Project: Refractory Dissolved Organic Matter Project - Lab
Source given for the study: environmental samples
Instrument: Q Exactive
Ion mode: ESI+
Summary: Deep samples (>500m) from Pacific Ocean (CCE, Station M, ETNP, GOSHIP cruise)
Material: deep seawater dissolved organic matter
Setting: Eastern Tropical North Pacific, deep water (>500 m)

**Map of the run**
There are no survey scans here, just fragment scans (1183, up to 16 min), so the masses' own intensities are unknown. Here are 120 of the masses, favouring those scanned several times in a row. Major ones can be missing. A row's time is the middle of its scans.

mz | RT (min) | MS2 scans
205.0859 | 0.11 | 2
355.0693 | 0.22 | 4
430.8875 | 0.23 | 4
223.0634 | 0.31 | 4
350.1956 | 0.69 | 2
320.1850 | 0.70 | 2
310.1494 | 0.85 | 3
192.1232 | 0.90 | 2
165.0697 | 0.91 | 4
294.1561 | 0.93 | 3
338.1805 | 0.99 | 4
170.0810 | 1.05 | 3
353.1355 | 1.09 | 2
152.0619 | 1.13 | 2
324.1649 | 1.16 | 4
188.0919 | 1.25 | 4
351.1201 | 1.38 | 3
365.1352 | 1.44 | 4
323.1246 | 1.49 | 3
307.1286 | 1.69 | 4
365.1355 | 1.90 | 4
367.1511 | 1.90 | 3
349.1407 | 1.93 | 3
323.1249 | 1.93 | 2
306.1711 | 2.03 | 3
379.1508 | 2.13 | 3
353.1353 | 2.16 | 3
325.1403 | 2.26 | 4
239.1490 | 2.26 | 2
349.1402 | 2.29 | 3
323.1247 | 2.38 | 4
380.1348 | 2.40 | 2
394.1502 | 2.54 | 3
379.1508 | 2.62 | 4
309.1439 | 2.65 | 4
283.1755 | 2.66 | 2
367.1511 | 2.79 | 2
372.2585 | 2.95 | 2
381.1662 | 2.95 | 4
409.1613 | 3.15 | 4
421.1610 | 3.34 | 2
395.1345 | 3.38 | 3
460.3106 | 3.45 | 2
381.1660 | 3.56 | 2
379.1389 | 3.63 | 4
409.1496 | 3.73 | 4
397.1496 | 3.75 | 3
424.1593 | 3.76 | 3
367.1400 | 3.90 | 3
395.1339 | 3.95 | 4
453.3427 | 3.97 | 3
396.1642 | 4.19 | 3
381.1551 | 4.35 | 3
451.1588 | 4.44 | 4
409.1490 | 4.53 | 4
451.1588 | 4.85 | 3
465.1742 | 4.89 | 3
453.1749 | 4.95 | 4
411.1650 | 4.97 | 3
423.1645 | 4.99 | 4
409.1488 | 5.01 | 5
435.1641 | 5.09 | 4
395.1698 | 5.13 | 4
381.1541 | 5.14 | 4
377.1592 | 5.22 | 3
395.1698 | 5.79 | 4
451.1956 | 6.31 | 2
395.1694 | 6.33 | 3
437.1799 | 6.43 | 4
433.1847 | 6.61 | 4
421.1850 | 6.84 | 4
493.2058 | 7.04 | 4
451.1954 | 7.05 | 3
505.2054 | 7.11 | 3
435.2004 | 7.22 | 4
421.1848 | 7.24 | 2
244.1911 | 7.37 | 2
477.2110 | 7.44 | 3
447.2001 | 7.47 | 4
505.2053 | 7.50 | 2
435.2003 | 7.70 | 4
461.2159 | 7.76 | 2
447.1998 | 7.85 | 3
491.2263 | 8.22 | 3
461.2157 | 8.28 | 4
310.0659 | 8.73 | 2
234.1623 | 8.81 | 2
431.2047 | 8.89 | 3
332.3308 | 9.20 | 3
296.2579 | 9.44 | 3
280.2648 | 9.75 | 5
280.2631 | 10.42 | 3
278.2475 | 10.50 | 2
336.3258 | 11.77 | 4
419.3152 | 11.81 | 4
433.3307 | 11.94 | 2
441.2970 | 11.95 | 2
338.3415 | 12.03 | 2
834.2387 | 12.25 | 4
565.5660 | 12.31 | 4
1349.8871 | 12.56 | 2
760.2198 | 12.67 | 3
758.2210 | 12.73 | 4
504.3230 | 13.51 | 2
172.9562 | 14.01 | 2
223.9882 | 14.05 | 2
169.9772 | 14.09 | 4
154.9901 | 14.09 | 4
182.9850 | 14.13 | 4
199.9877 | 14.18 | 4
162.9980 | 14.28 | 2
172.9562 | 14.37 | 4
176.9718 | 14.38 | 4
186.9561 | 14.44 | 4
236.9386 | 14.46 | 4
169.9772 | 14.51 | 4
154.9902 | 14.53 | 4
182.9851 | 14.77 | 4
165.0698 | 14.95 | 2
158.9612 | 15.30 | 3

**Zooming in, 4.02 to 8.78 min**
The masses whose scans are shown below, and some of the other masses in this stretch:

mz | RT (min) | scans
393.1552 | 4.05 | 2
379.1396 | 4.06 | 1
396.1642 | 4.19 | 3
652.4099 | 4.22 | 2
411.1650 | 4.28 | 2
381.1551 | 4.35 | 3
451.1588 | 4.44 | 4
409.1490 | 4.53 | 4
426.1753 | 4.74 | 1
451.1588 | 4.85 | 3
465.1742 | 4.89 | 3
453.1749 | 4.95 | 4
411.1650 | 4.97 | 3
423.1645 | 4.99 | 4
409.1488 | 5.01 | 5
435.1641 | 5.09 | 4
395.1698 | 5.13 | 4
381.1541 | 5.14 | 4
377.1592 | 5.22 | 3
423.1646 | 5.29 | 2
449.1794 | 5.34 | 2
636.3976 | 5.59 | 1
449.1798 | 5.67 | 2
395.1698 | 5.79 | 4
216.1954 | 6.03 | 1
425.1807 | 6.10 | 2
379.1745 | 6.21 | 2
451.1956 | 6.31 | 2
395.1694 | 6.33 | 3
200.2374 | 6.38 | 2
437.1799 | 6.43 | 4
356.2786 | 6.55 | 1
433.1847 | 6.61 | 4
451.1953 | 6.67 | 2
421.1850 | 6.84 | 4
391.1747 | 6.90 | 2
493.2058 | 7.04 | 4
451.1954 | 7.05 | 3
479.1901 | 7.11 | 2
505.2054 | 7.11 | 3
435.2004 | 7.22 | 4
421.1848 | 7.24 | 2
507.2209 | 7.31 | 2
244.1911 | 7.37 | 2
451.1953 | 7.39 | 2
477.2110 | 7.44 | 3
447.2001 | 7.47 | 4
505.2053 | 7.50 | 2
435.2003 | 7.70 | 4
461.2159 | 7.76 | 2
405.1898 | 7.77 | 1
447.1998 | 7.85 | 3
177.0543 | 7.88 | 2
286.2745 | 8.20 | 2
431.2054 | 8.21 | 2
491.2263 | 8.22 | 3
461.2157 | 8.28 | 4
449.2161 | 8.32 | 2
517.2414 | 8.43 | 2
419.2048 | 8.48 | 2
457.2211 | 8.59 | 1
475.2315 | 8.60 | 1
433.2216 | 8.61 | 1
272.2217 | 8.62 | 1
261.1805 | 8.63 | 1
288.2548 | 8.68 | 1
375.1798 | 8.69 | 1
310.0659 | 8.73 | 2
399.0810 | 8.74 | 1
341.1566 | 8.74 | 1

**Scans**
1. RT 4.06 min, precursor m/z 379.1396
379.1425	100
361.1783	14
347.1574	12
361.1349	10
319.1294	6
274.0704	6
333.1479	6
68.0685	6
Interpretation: Ion formula probably C19H23O8+. This scan alone may not settle the call.

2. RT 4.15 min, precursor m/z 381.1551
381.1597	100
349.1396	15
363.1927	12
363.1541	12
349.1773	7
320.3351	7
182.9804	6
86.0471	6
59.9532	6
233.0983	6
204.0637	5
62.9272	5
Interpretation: Ion formula probably C19H25O8+. This scan alone may not settle the call.

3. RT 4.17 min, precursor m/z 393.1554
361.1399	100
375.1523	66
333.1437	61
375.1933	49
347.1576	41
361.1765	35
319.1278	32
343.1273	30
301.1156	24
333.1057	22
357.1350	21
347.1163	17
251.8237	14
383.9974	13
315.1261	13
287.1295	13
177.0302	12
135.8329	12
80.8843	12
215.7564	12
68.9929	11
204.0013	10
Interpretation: Composition C20H25O8+; not identified further. This scan alone may not settle the call.

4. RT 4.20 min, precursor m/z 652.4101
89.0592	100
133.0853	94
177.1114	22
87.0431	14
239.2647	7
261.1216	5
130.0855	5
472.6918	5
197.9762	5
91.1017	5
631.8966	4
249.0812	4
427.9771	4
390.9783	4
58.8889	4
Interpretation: Likely HO-PEG14-OH, OCCOCCOCCOCCOCCOCCOCCOCCOCCOCCOCCOCCOCCOCCO (C28H58O15, [M+NH4]+).
Chance of each structure for C28H58O15 [M+NH4]+: HO-PEG14-OH, OCCOCCOCCOCCOCCOCCOCCOCCOCCOCCOCCOCCOCCOCCO: 84%; none of these: 16%
Fragment ions: 87.0431 C4H7O2+; 89.0592 C4H9O2+ (piece *CCOCCO); 133.0853 C6H13O3+ (piece *CCOCCOCCO); 177.1114 C8H17O4+ (piece *CCOCCOCCOCCO)

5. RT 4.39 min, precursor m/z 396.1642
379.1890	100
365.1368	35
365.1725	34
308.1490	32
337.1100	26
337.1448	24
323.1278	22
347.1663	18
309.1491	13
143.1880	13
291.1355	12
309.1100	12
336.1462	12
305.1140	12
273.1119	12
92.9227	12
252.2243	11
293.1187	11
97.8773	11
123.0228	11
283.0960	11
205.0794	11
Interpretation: Ion formula probably C19H26NO8+. This ion alone may not settle the call.

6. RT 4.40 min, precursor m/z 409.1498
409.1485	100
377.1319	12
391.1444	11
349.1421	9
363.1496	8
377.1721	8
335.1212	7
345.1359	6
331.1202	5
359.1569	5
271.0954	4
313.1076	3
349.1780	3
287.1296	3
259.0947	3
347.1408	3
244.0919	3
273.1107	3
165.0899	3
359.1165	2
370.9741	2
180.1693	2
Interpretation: Composition C20H25O9+; not identified further. This scan alone may not settle the call.

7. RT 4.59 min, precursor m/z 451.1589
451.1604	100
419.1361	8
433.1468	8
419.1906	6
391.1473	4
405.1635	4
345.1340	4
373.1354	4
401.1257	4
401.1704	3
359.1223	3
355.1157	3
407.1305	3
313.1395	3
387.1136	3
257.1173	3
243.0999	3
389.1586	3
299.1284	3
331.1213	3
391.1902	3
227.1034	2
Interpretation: Composition C22H27O10+; not identified further. This scan alone may not settle the call.

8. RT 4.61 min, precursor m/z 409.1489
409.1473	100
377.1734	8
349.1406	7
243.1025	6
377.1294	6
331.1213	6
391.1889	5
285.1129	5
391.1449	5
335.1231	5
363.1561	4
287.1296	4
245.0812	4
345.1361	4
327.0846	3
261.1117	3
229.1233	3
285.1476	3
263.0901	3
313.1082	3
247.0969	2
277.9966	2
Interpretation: Composition C20H25O9+; not identified further. This scan alone may not settle the call.

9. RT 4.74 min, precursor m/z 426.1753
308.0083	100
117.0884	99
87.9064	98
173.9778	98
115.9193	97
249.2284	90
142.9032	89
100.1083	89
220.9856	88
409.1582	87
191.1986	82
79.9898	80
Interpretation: Ion formula probably C20H28NO9+. This ion alone may not settle the call.

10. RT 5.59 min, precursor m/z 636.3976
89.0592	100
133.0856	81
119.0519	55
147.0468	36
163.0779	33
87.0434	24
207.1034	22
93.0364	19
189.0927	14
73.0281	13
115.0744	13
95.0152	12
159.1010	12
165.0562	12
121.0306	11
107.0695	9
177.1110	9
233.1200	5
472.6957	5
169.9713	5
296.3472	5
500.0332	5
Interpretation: Fragments with one fitting formula: 159.1010 C8H15O3+, 133.0856 C6H13O3+, 107.0695 C4H11O3+, 89.0592 C4H9O2+, 87.0434 C4H7O2+, 73.0281 C3H5O2+. Formula: undetermined. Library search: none.

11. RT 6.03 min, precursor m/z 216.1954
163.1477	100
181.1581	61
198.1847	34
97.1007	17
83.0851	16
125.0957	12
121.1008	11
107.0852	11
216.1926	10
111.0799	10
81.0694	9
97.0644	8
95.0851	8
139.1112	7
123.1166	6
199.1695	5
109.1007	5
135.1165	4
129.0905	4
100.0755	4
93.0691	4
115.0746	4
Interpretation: Composition C12H26NO2+; not identified further.
Fragment ions: 81.0694 C6H9+; 83.0851 C6H11+ (loss of C6H15NO2); 95.0851 C7H11+; 97.0644 C6H9O+; 97.1007 C7H13+ (loss of C5H13NO2); 107.0852 C8H11+; 109.1007 C8H13+; 111.0799 C7H11O+; 121.1008 C9H13+; 123.1166 C9H15+; 139.1112 C9H15O+; 163.1477 C12H19+ (loss of 2 H2O + NH3); 181.1581 C12H21O+ (loss of H2O + NH3); 198.1847 C12H24NO+ (loss of H2O); 199.1695 C12H23O2+ (loss of NH3); 216.1926 precursor

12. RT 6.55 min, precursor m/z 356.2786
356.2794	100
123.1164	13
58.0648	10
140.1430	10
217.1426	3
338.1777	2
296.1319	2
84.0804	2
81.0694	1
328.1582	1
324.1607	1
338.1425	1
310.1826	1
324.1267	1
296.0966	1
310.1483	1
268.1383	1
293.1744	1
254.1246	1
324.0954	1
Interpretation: C20H38NO4+; most likely C20H37NO4 as [M+H]+. No structure assigned.
Chance of each structure for C20H37NO4 [M+H]+: COC(=O)CCCCCCCCC(=O)OC1CC(C)(C)NC(C)(C)C1 (in silico): 18%; CC1(C)CC(OC(=O)CCCCCCCCCC(=O)O)CC(C)(C)N1 (in silico): 3%; none of these: 79%
Fragment ions: 58.0648 C3H8N+; 81.0694 C6H9+; 84.0804 C5H10N+; 123.1164 C9H15+; 140.1430 C9H18N+; 217.1426 C11H21O4+ (loss of C9H17N); 356.2794 precursor

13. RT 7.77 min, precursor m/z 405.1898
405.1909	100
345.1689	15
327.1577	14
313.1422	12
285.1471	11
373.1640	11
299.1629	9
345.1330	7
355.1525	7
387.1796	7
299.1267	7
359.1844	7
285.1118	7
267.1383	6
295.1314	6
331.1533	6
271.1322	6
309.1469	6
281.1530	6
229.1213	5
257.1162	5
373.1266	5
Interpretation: C22H29O7+; most likely C22H28O7 as [M+H]+. No structure assigned.
Fragment ions: 229.1213 C15H17O2+ (loss of C7H12O5); 257.1162 C16H17O3+ (loss of C6H12O4); 271.1322 C17H19O3+ (loss of C5H10O4); 281.1530 C19H21O2+ (loss of C3H8O5); 285.1118 C17H17O4+ (loss of C5H12O3); 285.1471 C18H21O3+ (loss of C4H8O4); 295.1314 C19H19O3+; 299.1267 C18H19O4+ (loss of C4H10O3); 299.1629 C19H23O3+ (loss of C3H6O4); 309.1469 C20H21O3+; 313.1422 C19H21O4+ (loss of C3H8O3); 327.1577 C20H23O4+ (loss of C2H6O3); 331.1533 C19H23O5+ (loss of C3H6O2); 345.1330 C19H21O6+ (loss of C3H8O); 345.1689 C20H25O5+ (loss of C2H4O2); 355.1525 C21H23O5+; 359.1844 C21H27O5+ (loss of CH2O2); 373.1640 C21H25O6+ (loss of CH4O); 387.1796 C22H27O6+ (loss of H2O); 405.1909 precursor

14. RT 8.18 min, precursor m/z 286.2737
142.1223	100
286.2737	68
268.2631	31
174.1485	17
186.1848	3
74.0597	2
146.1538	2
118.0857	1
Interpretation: Composition C17H36NO2+; not identified further.
Fragment ions: 142.1223 C8H16NO+ (loss of C9H20O); 174.1485 C9H20NO2+ (loss of C8H16); 268.2631 C17H34NO+ (loss of H2O); 286.2737 precursor

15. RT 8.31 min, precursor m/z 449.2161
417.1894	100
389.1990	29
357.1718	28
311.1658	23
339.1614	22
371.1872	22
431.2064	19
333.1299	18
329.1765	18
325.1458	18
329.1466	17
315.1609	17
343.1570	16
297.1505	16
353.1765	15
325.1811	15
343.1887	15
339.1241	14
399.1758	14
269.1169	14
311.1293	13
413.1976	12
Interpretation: Composition C24H33O8+; not identified further. This scan alone may not settle the call.

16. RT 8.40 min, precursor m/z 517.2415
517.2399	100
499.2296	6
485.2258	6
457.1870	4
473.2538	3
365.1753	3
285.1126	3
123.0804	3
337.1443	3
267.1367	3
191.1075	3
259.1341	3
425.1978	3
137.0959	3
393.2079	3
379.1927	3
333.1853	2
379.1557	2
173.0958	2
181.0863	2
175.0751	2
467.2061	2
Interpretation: Ion formula probably C28H37O9+. This scan alone may not settle the call.

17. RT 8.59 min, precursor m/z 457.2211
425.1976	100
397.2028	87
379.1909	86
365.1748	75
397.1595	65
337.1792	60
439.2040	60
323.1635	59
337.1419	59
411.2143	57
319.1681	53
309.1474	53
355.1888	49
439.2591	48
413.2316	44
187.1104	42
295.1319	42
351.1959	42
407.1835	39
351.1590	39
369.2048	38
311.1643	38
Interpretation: C26H33O7+; most likely C26H32O7 as [M+H]+. No structure assigned.
Chance of each structure for C26H32O7 [M+H]+: Berkeleydione, C=C1C2(C)CC3C(C)=C4CC(=O)OC(C)(C)C4=CCC3(C)C1(C(=O)OC)C(=O)C(C)(O)C2=O: 19%; Dhilirolide F, C=C1C2(C)CC3C(C)=C4CC(=O)OC(C)(C)C4=CCC3(C)C1(C(=O)OC)C(O)(C(C)=O)C2=O: 7%; COC(=O)C12C(=O)C(C)OC3OC(=O)C(C)(CC4C(C)=C5CC(=O)C(C)(C)C5=CCC41C)C32 (in silico): 5%; C=C1C2(C)CC3=C(C)C4(C=CC(=O)OC4(C)C)CCC3(C)C1(C(=O)OC)C(O)(C(C)=O)C2=O: 3%; none of these: 66%
Fragment ions: 187.1104 C13H15O+; 295.1319 C19H19O3+ (loss of C7H14O4); 309.1474 C20H21O3+ (loss of C6H12O4); 319.1681 C22H23O2+ (loss of C4H10O5); 323.1635 C21H23O3+ (loss of C5H10O4); 337.1419 C21H21O4+ (loss of C5H12O3); 337.1792 C22H25O3+ (loss of C4H8O4); 355.1888 C22H27O4+ (loss of C4H6O3); 369.2048 C23H29O4+ (loss of C3H4O3); 407.1835 C25H27O5+; 411.2143 C25H31O5+ (loss of CH2O2); 413.2316 C25H33O5+ (loss of CO2)

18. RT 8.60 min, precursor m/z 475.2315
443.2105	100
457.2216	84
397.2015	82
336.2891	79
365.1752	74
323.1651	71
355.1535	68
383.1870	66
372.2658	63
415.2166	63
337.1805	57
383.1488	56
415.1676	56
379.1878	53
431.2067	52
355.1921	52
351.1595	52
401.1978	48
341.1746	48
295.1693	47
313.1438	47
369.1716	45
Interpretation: Ion formula probably C26H35O8+.

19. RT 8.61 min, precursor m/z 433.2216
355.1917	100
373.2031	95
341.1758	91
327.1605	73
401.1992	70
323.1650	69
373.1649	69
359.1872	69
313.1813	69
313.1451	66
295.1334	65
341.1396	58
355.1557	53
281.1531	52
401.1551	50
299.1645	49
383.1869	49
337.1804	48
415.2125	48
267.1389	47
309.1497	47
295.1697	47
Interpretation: C24H33O7+; most likely C24H32O7 as [M+H]+. No structure assigned.

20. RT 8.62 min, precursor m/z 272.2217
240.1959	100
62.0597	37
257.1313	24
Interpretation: C15H30NO3+; most likely C15H29NO3 as [M+H]+. No structure assigned. This scan alone may not settle the call.
Fragment ions: 62.0597 C2H8NO+; 240.1959 C14H26NO2+ (loss of CH4O)

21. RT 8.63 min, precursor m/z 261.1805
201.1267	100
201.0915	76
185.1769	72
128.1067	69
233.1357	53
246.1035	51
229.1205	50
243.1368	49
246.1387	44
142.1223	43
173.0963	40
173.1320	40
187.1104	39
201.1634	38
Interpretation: Composition C12H25N2O4+; not identified further. This scan alone may not settle the call.

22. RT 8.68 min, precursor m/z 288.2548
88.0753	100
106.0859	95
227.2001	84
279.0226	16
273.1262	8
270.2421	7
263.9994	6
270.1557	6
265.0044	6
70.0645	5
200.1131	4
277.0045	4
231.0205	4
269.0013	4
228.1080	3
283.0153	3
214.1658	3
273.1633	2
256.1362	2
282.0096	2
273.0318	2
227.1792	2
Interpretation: Fragments with one fitting formula: 106.0859 C4H12NO2+, 88.0753 C4H10NO+. Formula: undetermined. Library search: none.

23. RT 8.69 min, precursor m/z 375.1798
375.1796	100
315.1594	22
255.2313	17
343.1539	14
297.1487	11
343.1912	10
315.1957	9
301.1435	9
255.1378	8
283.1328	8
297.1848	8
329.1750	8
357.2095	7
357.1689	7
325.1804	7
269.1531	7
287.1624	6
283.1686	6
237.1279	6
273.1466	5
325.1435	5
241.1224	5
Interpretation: C21H27O6+; most likely C21H26O6 as [M+H]+. No structure assigned.

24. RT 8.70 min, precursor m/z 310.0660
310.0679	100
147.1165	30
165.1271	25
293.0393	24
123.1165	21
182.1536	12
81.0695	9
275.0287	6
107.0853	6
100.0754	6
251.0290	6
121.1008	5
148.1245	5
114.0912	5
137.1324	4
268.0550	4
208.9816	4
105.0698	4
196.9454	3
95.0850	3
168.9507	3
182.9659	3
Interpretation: Neutral losses: NH3 to 293.0393, H2O + NH3 to 275.0287, C2H2O to 268.0550. Formula candidates: C15H17ClNO2S+ 0.65. Assuming C15H17ClNO2S+: peaks explained: 293.0393 C15H14ClO2S+, 275.0287 C15H12ClOS+, 268.0550 C13H15ClNOS+, 251.0290 C13H12ClOS+, 208.9816 C10H6ClOS+, 182.9659 C8H4ClOS+, 147.1165 C11H15+, 123.1165 C9H15+, 121.1008 C9H13+, 114.0912 C6H12NO+, 107.0853 C8H11+, 105.0698 C8H9+, 100.0754 C5H10NO+, 95.0850 C7H11+, 81.0695 C6H9+. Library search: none.

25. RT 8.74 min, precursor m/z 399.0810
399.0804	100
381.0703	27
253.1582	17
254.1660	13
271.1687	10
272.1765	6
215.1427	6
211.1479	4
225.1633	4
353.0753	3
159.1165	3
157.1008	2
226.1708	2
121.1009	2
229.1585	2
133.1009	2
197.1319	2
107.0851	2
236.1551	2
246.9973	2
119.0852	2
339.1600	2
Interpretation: Neutral losses: H2O to 381.0703, CH2O2 to 353.0753. Fragments with one fitting formula: 159.1165 C12H15+, 157.1008 C12H13+, 133.1009 C10H13+, 121.1009 C9H13+, 119.0852 C9H11+, 107.0851 C8H11+. Formula: undetermined. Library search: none.

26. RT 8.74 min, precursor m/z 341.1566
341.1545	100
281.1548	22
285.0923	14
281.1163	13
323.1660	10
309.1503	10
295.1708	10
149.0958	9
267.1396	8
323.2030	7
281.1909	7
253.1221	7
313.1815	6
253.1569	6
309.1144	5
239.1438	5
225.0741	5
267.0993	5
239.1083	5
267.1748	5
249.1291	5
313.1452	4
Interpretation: Composition C15H26NaO7+; not identified further. This scan alone may not settle the call.

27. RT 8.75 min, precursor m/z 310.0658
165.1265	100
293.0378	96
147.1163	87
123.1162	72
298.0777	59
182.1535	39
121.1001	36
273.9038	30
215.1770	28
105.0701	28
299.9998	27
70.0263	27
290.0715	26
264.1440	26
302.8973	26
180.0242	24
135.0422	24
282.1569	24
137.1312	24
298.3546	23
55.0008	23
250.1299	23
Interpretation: Neutral losses: NH3 to 293.0378. Formula candidates: C15H17ClNO2S+ 0.34. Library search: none.

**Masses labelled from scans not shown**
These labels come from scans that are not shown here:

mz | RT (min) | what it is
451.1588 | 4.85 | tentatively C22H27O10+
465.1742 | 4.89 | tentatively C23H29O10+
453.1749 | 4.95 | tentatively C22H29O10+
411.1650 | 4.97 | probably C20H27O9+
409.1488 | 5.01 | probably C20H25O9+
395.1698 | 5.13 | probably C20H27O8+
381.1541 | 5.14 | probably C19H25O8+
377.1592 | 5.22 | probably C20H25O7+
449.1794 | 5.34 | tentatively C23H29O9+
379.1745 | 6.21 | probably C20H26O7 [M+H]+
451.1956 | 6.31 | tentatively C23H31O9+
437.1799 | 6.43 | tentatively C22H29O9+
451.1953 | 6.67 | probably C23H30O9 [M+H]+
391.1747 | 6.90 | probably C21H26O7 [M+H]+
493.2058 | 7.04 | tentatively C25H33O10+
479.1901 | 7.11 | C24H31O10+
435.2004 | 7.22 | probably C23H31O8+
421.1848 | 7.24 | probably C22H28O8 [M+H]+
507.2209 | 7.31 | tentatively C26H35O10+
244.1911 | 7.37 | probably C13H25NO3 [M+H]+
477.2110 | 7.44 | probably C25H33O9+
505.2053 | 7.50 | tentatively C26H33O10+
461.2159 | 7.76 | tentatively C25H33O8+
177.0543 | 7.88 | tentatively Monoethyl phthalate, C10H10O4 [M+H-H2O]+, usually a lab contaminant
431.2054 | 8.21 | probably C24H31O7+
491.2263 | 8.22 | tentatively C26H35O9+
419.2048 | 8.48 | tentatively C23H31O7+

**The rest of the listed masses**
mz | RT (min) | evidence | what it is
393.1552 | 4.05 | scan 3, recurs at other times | probably C20H25O8+ (perhaps background, or a peak's tail)
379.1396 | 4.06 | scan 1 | tentatively C19H23O8+
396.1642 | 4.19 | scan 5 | tentatively C19H26NO8+
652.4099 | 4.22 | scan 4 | likely HO-PEG14-OH, C28H58O15 [M+NH4]+, usually a lab contaminant
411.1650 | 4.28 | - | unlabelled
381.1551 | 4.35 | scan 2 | tentatively C19H25O8+
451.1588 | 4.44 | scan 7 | probably C22H27O10+
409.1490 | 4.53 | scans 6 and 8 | probably C20H25O9+
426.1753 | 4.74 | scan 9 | tentatively C20H28NO9+
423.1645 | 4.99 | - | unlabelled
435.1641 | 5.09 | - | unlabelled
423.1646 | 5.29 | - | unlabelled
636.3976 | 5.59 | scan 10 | unlabelled
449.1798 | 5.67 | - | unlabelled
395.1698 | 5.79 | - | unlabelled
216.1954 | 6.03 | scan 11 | C12H26NO2+
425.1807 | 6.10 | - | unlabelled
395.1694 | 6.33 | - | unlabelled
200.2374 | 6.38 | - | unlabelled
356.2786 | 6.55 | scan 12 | probably C20H37NO4 [M+H]+
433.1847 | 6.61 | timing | probably [M+H-H2O]+ of the molecule that gives 451.1953 (C23H30O9)
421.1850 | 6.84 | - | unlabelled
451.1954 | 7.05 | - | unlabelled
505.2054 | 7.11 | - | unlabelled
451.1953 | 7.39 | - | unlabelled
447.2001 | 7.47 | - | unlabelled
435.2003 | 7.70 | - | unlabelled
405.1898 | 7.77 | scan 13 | probably C22H28O7 [M+H]+
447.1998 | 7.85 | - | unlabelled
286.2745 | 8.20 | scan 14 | C17H36NO2+
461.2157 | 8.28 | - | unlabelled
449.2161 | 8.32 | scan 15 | probably C24H33O8+
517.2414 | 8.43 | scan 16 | tentatively C28H37O9+
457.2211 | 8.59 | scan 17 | probably C26H32O7 [M+H]+
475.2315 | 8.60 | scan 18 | tentatively C26H35O8+
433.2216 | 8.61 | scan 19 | probably C24H32O7 [M+H]+
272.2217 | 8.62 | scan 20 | probably C15H29NO3 [M+H]+
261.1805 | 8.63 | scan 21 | probably C12H25N2O4+
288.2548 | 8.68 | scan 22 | unlabelled
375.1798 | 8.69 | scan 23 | probably C21H26O6 [M+H]+
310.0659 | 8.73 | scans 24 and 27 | unlabelled
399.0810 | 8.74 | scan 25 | unlabelled
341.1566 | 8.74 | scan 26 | probably C15H26NaO7+

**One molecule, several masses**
- At 6.67 min, 2 masses probably come from one molecule, C23H30O9: 451.1953 [M+H]+ and 433.1847 [M+H-H2O]+.